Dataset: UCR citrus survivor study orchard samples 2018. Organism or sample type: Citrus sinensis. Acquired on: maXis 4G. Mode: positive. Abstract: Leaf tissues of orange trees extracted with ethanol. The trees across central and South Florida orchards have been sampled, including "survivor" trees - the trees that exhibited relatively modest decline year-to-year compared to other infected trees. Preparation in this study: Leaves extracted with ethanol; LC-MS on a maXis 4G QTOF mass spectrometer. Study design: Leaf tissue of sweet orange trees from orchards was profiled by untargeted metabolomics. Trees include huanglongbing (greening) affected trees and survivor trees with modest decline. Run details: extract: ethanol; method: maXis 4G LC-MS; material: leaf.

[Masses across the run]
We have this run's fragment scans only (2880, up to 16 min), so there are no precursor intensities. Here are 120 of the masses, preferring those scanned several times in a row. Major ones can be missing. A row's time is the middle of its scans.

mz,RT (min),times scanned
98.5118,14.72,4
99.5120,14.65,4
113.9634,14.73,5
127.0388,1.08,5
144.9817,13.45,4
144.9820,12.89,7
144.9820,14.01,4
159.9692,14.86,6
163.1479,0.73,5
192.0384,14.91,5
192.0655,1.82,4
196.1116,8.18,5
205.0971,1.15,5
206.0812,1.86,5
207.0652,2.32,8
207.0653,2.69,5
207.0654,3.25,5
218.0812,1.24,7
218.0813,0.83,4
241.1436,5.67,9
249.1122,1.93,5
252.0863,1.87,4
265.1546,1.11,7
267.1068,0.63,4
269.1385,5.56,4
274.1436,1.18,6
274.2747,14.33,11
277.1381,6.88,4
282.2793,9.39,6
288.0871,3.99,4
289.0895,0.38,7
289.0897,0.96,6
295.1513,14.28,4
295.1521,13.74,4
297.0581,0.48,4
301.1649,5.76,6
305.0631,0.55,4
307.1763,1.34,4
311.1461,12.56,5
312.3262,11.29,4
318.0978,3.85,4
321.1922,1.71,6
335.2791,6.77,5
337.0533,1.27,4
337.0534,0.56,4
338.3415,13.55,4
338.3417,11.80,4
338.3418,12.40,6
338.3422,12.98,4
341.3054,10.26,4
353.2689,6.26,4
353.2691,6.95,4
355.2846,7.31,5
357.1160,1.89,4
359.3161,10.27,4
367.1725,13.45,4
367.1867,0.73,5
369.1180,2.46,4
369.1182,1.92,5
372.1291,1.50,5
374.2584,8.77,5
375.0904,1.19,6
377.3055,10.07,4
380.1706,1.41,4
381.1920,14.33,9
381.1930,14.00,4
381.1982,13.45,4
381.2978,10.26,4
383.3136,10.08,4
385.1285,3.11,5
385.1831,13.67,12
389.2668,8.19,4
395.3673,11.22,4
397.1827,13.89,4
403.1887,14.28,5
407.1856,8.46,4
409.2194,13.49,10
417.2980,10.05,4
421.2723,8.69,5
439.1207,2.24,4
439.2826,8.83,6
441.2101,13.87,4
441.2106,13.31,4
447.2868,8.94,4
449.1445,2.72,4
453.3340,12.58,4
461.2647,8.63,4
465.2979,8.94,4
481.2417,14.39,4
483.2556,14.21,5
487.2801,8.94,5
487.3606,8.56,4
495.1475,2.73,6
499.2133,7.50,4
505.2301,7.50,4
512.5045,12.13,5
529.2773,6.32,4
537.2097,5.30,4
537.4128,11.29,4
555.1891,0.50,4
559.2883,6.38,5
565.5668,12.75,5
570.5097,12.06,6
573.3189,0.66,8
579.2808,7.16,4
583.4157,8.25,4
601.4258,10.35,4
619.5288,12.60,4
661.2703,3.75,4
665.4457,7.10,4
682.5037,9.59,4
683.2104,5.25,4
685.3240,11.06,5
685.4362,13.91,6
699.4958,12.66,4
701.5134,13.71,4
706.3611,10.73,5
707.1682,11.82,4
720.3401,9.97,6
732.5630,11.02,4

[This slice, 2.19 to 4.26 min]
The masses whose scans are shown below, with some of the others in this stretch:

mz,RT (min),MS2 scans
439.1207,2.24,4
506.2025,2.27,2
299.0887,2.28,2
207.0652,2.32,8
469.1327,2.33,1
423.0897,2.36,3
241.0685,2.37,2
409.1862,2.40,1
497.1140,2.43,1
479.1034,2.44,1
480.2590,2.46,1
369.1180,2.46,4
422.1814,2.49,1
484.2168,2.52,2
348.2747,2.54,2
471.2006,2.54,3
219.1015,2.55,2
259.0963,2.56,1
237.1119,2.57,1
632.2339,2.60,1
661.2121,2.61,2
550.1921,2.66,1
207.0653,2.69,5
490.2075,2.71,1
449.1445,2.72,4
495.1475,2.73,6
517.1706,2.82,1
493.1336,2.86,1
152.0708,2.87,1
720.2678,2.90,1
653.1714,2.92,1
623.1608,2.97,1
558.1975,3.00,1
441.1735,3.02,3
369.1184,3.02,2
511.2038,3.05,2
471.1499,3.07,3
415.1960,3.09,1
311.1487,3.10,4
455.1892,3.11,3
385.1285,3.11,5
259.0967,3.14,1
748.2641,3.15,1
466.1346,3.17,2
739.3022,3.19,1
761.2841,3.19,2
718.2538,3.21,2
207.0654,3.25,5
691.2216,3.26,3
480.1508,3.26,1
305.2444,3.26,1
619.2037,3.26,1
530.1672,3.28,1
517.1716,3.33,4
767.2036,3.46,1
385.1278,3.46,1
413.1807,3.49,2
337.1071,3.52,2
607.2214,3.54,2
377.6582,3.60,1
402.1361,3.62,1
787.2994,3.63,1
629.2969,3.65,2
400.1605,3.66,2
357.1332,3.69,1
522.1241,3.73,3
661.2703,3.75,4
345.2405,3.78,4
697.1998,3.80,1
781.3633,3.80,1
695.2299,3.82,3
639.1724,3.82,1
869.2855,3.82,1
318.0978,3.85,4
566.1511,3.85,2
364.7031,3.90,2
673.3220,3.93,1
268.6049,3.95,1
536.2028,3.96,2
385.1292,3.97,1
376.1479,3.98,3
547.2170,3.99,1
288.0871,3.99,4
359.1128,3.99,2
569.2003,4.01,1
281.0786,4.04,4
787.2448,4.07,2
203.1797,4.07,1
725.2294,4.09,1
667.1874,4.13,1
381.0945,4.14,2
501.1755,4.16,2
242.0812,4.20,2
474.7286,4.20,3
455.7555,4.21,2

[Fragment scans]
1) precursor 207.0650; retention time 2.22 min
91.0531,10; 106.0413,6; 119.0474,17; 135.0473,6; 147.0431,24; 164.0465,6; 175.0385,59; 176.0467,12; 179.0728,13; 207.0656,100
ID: The ion is C11H11O4+.
Peak assignments: m/z 106.0413 C7H6O+•; m/z 147.0431 C9H7O2+ (C2H4O2 lost); m/z 175.0385 C10H7O3+ (CH4O lost); m/z 176.0467 C10H8O3+•; m/z 207.0656 C11H11O4+ precursor

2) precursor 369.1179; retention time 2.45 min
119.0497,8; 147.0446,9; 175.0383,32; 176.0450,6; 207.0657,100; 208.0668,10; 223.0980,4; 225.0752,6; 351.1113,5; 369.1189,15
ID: The ion is C17H21O9+. Likely class: Cinnamic acids and derivatives.
Peak assignments: m/z 119.0497 C8H7O+; m/z 147.0446 C9H7O2+; m/z 175.0383 C10H7O3+ (C7H14O6 lost); m/z 207.0657 C11H11O4+ (C6H10O5 lost); m/z 225.0752 C11H13O5+ (C6H8O4 lost); m/z 369.1189 C17H21O9+ precursor

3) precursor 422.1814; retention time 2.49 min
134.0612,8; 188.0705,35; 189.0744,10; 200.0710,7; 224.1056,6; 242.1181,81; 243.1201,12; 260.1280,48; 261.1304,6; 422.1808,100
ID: Likely formula C21H27NO8 ([M+H]+, ion C21H28NO8+).
Peak assignments: m/z 188.0705 C11H10NO2+; m/z 200.0710 C12H10NO2+; m/z 242.1181 C15H16NO2+ (C6H12O6 lost); m/z 260.1280 C15H18NO3+ (C6H10O5 lost); m/z 422.1808 C21H28NO8+ precursor

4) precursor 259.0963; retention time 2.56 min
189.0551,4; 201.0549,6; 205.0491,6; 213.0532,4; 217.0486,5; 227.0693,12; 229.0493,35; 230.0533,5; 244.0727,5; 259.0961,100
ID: The ion is C15H15O4+. Likely class: Coumarins and derivatives.
Peak assignments: m/z 189.0551 C11H9O3+ (C4H6O lost); m/z 201.0549 C12H9O3+ (C3H6O lost); m/z 205.0491 C11H9O4+ (C4H6 lost); m/z 217.0486 C12H9O4+ (C3H6 lost); m/z 227.0693 C14H11O3+ (CH4O lost); m/z 229.0493 C13H9O4+ (C2H6 lost); m/z 244.0727 C14H12O4+•; m/z 259.0961 C15H15O4+ precursor

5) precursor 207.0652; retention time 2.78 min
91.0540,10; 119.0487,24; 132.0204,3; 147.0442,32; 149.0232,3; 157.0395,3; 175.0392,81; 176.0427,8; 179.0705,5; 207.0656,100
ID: The ion is C11H11O4+. Likely class: Cinnamic acids and derivatives. May be an in-source fragment.
Peak assignments: m/z 91.0540 C7H7+ (C4H4O4 lost); m/z 119.0487 C8H7O+ (C3H4O3 lost); m/z 147.0442 C9H7O2+ (C2H4O2 lost); m/z 149.0232 C8H5O3+ (C3H6O lost); m/z 175.0392 C10H7O3+ (CH4O lost); m/z 179.0705 C10H11O3+ (CO lost); m/z 207.0656 C11H11O4+ precursor

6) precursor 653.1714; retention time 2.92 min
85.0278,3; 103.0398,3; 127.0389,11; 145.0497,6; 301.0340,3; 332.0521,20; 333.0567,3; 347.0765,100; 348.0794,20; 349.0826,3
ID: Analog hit: Spinacetin 3-gentiobioside | COc1cc(-c2oc3cc(O)c(OC)c(O)c3c(=O)c2OC2OC(COC3OC(CO)C(O)C(O)C3O)C(O)C(O)C2O)ccc1O | [M+H]+ | delta -18.0106 | -H2O. Ion formula C29H33O17+. Likely change: water lost: an anhydro form, or an in-source dehydration ion of the same compound. The scaffold is a hypothesis.
Peak assignments: m/z 85.0278 C4H5O2+; m/z 127.0389 C6H7O3+; m/z 145.0497 C6H9O4+; m/z 332.0521 C16H12O8+•; m/z 347.0765 C17H15O8+

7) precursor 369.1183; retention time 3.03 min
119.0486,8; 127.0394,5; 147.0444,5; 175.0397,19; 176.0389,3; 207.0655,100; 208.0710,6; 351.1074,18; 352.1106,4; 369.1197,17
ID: The ion is C17H21O9+.
Peak assignments: m/z 119.0486 C8H7O+; m/z 127.0394 C6H7O3+; m/z 147.0444 C9H7O2+; m/z 175.0397 C10H7O3+ (C7H14O6 lost); m/z 207.0655 C11H11O4+ (C6H10O5 lost); m/z 351.1074 C17H19O8+ (H2O lost)

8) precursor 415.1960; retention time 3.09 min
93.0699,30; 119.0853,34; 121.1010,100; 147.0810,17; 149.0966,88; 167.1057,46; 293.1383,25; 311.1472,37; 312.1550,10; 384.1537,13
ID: The ion is C20H31O9+.
Peak assignments: m/z 93.0699 C7H9+; m/z 119.0853 C9H11+; m/z 121.1010 C9H13+; m/z 147.0810 C10H11O+; m/z 149.0966 C10H13O+; m/z 167.1057 C10H15O2+; m/z 293.1383 C16H21O5+ (C4H10O4 lost)

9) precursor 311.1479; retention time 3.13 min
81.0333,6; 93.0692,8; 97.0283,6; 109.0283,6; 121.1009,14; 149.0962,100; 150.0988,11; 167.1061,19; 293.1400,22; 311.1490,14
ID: The ion is C16H23O6+.
Peak assignments: m/z 81.0333 C5H5O+; m/z 93.0692 C7H9+; m/z 97.0283 C5H5O2+; m/z 109.0283 C6H5O2+; m/z 121.1009 C9H13+ (C7H10O6 lost); m/z 149.0962 C10H13O+ (C6H10O5 lost); m/z 167.1061 C10H15O2+ (C6H8O4 lost); m/z 311.1490 C16H23O6+ precursor

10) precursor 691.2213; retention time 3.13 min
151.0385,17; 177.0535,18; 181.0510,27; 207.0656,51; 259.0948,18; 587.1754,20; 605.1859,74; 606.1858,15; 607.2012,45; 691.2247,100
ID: The ion is C31H40NaO16+.
Peak assignments: m/z 151.0385 C8H7O3+; m/z 207.0656 C11H11O4+; m/z 259.0948 C13H16NaO4+; m/z 691.2247 C31H40NaO16+ precursor

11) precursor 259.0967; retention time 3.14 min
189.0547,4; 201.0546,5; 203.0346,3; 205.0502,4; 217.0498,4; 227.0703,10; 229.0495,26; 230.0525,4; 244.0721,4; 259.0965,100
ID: The ion is C15H15O4+. Likely class: Coumarins and derivatives.
Peak assignments: m/z 189.0547 C11H9O3+ (C4H6O lost); m/z 201.0546 C12H9O3+ (C3H6O lost); m/z 203.0346 C11H7O4+ (C4H8 lost); m/z 205.0502 C11H9O4+ (C4H6 lost); m/z 217.0498 C12H9O4+ (C3H6 lost); m/z 227.0703 C14H11O3+ (CH4O lost); m/z 229.0495 C13H9O4+ (C2H6 lost); m/z 244.0721 C14H12O4+•; m/z 259.0965 C15H15O4+ precursor

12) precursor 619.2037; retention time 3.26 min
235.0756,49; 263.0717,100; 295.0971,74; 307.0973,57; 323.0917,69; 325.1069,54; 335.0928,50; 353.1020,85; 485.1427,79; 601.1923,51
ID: Ion formula probably C30H35O14+.
Peak assignments: m/z 235.0756 C16H11O2+; m/z 295.0971 C18H15O4+; m/z 307.0973 C19H15O4+; m/z 323.0917 C19H15O5+; m/z 325.1069 C19H17O5+; m/z 335.0928 C20H15O5+; m/z 353.1020 C20H17O6+; m/z 485.1427 C25H25O10+ (C5H10O4 lost); m/z 601.1923 C30H33O13+ (H2O lost)

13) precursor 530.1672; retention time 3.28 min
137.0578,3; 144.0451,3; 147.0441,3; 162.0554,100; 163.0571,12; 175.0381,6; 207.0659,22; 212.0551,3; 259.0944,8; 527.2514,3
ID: Likely formula C26H27NO11 ([M+H]+, ion C26H28NO11+).
Peak assignments: m/z 162.0554 C9H8NO2+; m/z 175.0381 C10H7O3+; m/z 207.0659 C11H11O4+

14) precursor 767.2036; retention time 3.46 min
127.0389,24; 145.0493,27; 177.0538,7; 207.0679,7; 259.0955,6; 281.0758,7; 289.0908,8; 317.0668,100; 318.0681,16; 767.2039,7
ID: The ion is C34H39O20+.
Peak assignments: m/z 127.0389 C6H7O3+; m/z 145.0493 C6H9O4+; m/z 177.0538 C10H9O3+; m/z 259.0955 C15H15O4+; m/z 289.0908 C12H17O8+; m/z 317.0668 C16H13O7+; m/z 767.2039 C34H39O20+ precursor

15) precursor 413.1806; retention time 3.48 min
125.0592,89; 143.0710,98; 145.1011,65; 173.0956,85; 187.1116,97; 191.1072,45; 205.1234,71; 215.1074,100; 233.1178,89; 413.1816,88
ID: The ion is C20H29O9+.
Peak assignments: m/z 125.0592 C7H9O2+; m/z 143.0710 C7H11O3+; m/z 145.1011 C11H13+; m/z 173.0956 C12H13O+; m/z 187.1116 C13H15O+; m/z 191.1072 C12H15O2+; m/z 215.1074 C14H15O2+ (C6H14O7 lost); m/z 233.1178 C14H17O3+ (C6H12O6 lost); m/z 413.1816 C20H29O9+ precursor

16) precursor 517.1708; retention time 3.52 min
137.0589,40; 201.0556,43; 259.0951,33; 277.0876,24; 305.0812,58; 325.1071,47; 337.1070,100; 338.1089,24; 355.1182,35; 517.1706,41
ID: The ion is C26H29O11+. Likely class: 2-arylbenzofuran flavonoids.
Peak assignments: m/z 137.0589 C8H9O2+; m/z 305.0812 C19H13O4+; m/z 325.1071 C19H17O5+ (C7H12O6 lost); m/z 337.1070 C20H17O5+ (C6H12O6 lost); m/z 355.1182 C20H19O6+ (C6H10O5 lost); m/z 517.1706 C26H29O11+ precursor

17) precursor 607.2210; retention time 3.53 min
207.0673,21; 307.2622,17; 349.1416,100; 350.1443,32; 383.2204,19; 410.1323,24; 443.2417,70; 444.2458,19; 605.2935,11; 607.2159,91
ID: Formula: undetermined. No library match.

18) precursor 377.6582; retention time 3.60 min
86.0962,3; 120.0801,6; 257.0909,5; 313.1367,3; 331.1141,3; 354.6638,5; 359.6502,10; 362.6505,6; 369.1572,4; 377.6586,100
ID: Low-mass fragments fit 120.0801 C8H10N+, 86.0962 C5H12N+. Formula: undetermined. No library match.

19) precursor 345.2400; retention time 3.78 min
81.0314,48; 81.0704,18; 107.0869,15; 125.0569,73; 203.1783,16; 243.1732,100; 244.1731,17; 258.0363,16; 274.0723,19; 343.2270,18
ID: Ion formula probably C20H34NaO3+.

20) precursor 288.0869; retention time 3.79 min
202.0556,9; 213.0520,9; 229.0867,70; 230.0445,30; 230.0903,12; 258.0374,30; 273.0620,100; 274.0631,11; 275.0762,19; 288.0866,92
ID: Likely formula C15H13NO5 ([M+H]+, ion C15H14NO5+). Likely class: Quinolines and derivatives.
Peak assignments: m/z 229.0867 C14H13O3+ (CHNO2 lost); m/z 230.0445 C12H8NO4+ (C3H6O lost); m/z 273.0620 C14H11NO5+•; m/z 288.0866 C15H14NO5+ precursor
Structure candidates for C15H13NO5 [M+H]+, most likely first: Citrusinine II, COc1c(O)cc(O)c2c(=O)c3cccc(O)c3n(C)c12: 0.20; Grandisine III, COc1c(O)ccc2c(=O)c3c(O)cc(O)cc3n(C)c12: 0.05; not listed: 0.75

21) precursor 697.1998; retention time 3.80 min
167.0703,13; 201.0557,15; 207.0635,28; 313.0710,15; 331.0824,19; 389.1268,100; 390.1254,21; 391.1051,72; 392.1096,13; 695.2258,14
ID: Ion formula probably C31H37O18+. This scan alone may not settle the call.

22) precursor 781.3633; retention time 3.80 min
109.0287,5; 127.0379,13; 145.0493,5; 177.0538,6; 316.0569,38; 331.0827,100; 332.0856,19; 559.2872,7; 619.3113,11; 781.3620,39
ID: Mass differences fit C6H10O5 to 619.3113. Low-mass fragments fit 109.0287 C6H5O2+. Formula: undetermined. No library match.

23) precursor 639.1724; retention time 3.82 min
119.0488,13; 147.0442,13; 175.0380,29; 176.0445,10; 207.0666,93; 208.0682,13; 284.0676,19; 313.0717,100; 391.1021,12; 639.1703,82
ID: Ion formula probably C32H31O14+. This scan alone may not settle the call.
Peak assignments: m/z 119.0488 C8H7O+; m/z 147.0442 C9H7O2+; m/z 175.0380 C10H7O3+; m/z 284.0676 C16H12O5+•; m/z 313.0717 C17H13O6+; m/z 391.1021 C19H19O9+; m/z 639.1703 C32H31O14+ precursor
Structure candidates for C32H30O14 [M+H]+, most likely first: COc1cc(C=CC(=O)OC2C(c3c(O)cc4oc(-c5ccc(O)cc5)cc(=O)c4c3O)OC(CO)C(O)C2O)cc(OC)c1O: 0.12; COc1cc(C=CC(=O)Oc2cc3oc(-c4ccc(O)cc4)cc(=O)c3c(O)c2C2OC(CO)C(O)C(O)C2O)cc(OC)c1O: 0.07; not listed: 0.81

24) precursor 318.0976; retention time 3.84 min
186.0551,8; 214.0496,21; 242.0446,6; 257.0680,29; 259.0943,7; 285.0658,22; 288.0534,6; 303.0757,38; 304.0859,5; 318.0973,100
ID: The ion is C16H16NO6+. This scan alone may not settle the call.

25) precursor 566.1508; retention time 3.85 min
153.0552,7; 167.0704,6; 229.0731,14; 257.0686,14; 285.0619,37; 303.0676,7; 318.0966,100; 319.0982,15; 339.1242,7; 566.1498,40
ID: Ion formula probably C25H28NO14+.
Peak assignments: m/z 153.0552 C8H9O3+; m/z 167.0704 C9H11O3+; m/z 229.0731 C13H11NO3+•; m/z 257.0686 C14H11NO4+•; m/z 285.0619 C15H11NO5+•; m/z 318.0966 C16H16NO6+; m/z 566.1498 C25H28NO14+ precursor

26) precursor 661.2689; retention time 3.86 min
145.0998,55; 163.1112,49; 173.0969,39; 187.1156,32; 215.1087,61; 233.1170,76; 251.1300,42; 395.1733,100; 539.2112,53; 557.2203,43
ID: The ion is C30H45O16+. This scan alone may not settle the call.

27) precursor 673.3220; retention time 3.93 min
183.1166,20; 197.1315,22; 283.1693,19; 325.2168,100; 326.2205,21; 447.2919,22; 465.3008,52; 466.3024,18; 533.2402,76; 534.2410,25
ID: Best formula C36H39F3N8O2 as [M+H]+; not identified further.

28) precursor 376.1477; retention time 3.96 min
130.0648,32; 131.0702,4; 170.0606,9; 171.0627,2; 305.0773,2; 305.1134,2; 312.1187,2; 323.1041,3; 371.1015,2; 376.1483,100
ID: Ion formula probably C22H22N3OS+.
Peak assignments: m/z 130.0648 C9H8N+; m/z 170.0606 C11H8NO+; m/z 376.1483 C22H22N3OS+ precursor

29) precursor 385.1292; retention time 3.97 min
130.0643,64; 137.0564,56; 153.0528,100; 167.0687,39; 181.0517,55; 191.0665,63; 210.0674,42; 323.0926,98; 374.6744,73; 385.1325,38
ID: The ion is C21H21O7+. This scan alone may not settle the call. Much of the strong signal is not assigned to this ion.

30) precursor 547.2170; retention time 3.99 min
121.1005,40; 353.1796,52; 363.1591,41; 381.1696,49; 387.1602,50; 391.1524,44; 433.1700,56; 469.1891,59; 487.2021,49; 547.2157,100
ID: Ion formula probably C28H35O11+.

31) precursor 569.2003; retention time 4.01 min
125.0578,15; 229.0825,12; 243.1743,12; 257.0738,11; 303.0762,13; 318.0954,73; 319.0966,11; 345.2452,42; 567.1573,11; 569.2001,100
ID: Likely formula C28H34O11 ([M+Na]+, ion C28H34NaO11+). This ion alone may not settle the call.
Peak assignments: m/z 125.0578 C5H10NaO2+; m/z 229.0825 C12H14NaO3+; m/z 243.1743 C17H23O+; m/z 318.0954 C13H18O9+•; m/z 569.2001 C28H34NaO11+ precursor

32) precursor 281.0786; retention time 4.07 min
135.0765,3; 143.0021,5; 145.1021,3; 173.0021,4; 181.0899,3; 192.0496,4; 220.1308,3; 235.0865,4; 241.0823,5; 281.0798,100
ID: Ion formula probably C15H14NaO4+. This scan alone may not settle the call.

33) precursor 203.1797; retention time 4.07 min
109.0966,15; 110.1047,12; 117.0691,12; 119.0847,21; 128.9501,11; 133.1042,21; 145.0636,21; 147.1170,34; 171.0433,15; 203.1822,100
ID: Mass differences fit C4H8 to 147.1170. Low-mass fragments fit 147.1170 C11H15+. Formula: undetermined. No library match.

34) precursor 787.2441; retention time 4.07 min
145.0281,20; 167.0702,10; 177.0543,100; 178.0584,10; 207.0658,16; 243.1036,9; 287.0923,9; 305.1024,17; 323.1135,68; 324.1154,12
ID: Likely formula C38H42O18 ([M+H]+, ion C38H43O18+).
Peak assignments: m/z 145.0281 C9H5O2+; m/z 167.0702 C9H11O3+; m/z 177.0543 C10H9O3+; m/z 207.0658 C11H11O4+; m/z 287.0923 C16H15O5+; m/z 305.1024 C16H17O6+; m/z 323.1135 C16H19O7+

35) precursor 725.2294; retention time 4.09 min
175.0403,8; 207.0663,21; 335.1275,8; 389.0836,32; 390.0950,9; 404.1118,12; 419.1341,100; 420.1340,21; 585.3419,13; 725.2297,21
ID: Tentatively Natsudaidain 3-(4-O-3-hydroxy-3-methylglutaroylglucoside), COc1ccc(-c2oc3c(OC)c(OC)c(OC)c(OC)c3c(=O)c2OC2OC(CO)C(OC(=O)CC(C)(O)CC(=O)O)C(O)C2O)cc1OC or a related isomer (C33H40O18, [M+H]+). Likely class: Flavonoids. This scan alone may not settle the call.
Peak assignments: m/z 335.1275 C21H19O4+; m/z 404.1118 C20H20O9+•; m/z 419.1341 C21H23O9+; m/z 725.2297 C33H41O18+ precursor
Structure candidates for C33H40O18 [M+H]+, most likely first: Natsudaidain 3-(4-O-3-hydroxy-3-methylglutaroylglucoside), COc1ccc(-c2oc3c(OC)c(OC)c(OC)c(OC)c3c(=O)c2OC2OC(CO)C(OC(=O)CC(C)(O)CC(=O)O)C(O)C2O)cc1OC: 0.38; COc1ccc(-c2oc3c(OC)c(OC)c(OC)c(OC)c3c(=O)c2OC2OC(COC(=O)CC(C)(O)CC(=O)O)C(O)C(O)C2O)cc1OC: 0.32; not listed: 0.30

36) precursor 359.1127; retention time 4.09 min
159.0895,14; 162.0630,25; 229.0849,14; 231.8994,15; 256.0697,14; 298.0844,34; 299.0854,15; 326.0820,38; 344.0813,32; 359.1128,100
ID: Ion formula probably C19H19O7+. Much of the strong signal is not assigned to this ion.

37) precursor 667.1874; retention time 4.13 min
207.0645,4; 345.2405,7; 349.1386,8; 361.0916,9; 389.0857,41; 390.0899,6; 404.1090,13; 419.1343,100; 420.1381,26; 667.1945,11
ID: Likely formula C30H34O17 ([M+H]+, ion C30H35O17+). Likely class: Flavonoids.
Peak assignments: m/z 207.0645 C11H11O4+; m/z 361.0916 C18H17O8+; m/z 389.0857 C19H17O9+; m/z 404.1090 C20H20O9+•; m/z 419.1343 C21H23O9+; m/z 667.1945 C30H35O17+ precursor

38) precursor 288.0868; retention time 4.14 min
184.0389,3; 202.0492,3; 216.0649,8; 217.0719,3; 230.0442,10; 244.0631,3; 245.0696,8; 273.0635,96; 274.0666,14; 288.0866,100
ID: Likely formula C15H13NO5 ([M+H]+, ion C15H14NO5+).
Peak assignments: m/z 216.0649 C12H10NO3+ (C3H4O2 lost); m/z 230.0442 C12H8NO4+ (C3H6O lost); m/z 273.0635 C14H11NO5+•; m/z 288.0866 C15H14NO5+ precursor

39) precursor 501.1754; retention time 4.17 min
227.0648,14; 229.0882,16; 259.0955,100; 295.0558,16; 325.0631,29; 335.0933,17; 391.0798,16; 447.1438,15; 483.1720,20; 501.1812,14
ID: The ion is C26H29O10+. This scan alone may not settle the call.

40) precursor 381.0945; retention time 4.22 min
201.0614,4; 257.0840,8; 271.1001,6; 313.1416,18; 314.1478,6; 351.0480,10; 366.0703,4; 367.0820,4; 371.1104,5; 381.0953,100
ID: Ion formula probably C19H18NaO7+.

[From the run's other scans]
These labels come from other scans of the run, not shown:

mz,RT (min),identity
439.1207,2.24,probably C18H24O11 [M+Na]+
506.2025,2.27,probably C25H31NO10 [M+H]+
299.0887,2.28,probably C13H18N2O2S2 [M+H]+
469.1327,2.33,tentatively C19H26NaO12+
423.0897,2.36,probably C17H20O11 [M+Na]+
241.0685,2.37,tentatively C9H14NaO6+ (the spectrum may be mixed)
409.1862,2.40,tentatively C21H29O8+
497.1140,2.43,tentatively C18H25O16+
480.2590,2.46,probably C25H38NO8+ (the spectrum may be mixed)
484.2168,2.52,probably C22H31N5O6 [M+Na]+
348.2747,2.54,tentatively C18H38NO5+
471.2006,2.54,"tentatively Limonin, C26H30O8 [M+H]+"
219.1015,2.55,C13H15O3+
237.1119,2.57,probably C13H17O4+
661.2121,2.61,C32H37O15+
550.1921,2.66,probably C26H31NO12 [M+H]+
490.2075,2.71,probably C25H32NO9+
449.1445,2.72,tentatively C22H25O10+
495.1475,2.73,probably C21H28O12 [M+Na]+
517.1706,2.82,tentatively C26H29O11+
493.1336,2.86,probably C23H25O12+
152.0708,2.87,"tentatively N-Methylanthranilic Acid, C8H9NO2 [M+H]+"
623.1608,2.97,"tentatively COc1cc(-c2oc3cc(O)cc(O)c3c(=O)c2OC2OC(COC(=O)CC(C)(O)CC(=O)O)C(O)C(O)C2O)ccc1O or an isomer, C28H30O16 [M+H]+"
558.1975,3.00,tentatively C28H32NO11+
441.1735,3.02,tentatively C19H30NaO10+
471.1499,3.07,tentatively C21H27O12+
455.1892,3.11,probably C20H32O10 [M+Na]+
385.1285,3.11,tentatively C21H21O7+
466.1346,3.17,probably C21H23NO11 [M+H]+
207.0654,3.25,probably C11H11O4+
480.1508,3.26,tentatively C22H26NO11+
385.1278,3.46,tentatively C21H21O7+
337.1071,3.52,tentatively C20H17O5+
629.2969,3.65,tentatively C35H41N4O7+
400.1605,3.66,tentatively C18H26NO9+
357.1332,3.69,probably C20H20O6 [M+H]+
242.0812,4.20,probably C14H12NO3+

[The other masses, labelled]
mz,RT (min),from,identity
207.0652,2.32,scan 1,C11H11O4+
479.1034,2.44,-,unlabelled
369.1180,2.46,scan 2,C17H21O9+
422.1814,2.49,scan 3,probably C21H27NO8 [M+H]+
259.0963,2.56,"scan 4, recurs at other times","C15H15O4+ (perhaps background, or a peak's tail)"
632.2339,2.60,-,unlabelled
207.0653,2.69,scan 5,C11H11O4+
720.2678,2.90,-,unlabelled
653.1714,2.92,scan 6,C29H33O17+
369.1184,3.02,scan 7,C17H21O9+
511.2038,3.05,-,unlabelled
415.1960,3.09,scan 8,C20H31O9+
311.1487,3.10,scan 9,C16H23O6+
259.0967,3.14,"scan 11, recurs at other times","C15H15O4+ (perhaps background, or a peak's tail)"
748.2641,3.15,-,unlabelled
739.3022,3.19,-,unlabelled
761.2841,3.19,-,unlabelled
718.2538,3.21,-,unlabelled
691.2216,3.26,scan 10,C31H40NaO16+
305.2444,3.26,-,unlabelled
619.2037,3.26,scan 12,tentatively C30H35O14+
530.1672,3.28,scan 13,probably C26H27NO11 [M+H]+
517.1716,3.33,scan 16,C26H29O11+
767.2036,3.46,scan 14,C34H39O20+
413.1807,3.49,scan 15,C20H29O9+
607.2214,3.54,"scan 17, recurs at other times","unlabelled (perhaps background, or a peak's tail)"
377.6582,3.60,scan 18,unlabelled
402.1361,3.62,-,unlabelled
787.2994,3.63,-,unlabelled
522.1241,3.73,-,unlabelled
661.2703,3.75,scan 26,probably C30H45O16+
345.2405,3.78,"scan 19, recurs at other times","tentatively C20H34NaO3+ (perhaps background, or a peak's tail)"
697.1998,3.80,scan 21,tentatively C31H37O18+
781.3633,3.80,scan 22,unlabelled
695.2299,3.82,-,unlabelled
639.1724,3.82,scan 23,tentatively C32H31O14+
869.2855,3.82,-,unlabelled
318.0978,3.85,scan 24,probably C16H16NO6+
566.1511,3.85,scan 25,tentatively C25H28NO14+
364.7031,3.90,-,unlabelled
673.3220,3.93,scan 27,probably C36H39F3N8O2 [M+H]+
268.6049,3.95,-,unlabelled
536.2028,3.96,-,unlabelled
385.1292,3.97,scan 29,probably C21H21O7+ (the spectrum may be mixed)
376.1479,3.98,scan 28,tentatively C22H22N3OS+
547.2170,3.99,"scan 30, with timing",probably [M+H]+ of the molecule that gives 569.2003 (C28H34O11)
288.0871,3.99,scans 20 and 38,probably C15H13NO5 [M+H]+
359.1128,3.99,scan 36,tentatively C19H19O7+ (the spectrum may be mixed)
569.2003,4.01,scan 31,probably C28H34O11 [M+Na]+
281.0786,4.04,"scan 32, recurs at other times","tentatively C15H14NaO4+ (perhaps background, or a peak's tail)"
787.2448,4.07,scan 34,probably C38H42O18 [M+H]+
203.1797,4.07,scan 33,unlabelled
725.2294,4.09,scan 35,"tentatively Natsudaidain 3-(4-O-3-hydroxy-3-methylglutaroylglucoside) or an isomer, C33H40O18 [M+H]+"
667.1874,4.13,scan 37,probably C30H34O17 [M+H]+
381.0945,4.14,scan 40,tentatively C19H18NaO7+
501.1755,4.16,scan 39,probably C26H29O10+
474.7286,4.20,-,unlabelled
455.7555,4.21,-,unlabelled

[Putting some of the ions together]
- At 4.01 min, 2 masses probably come from one molecule, C28H34O11: 569.2003 [M+Na]+ and 547.2170 [M+H]+.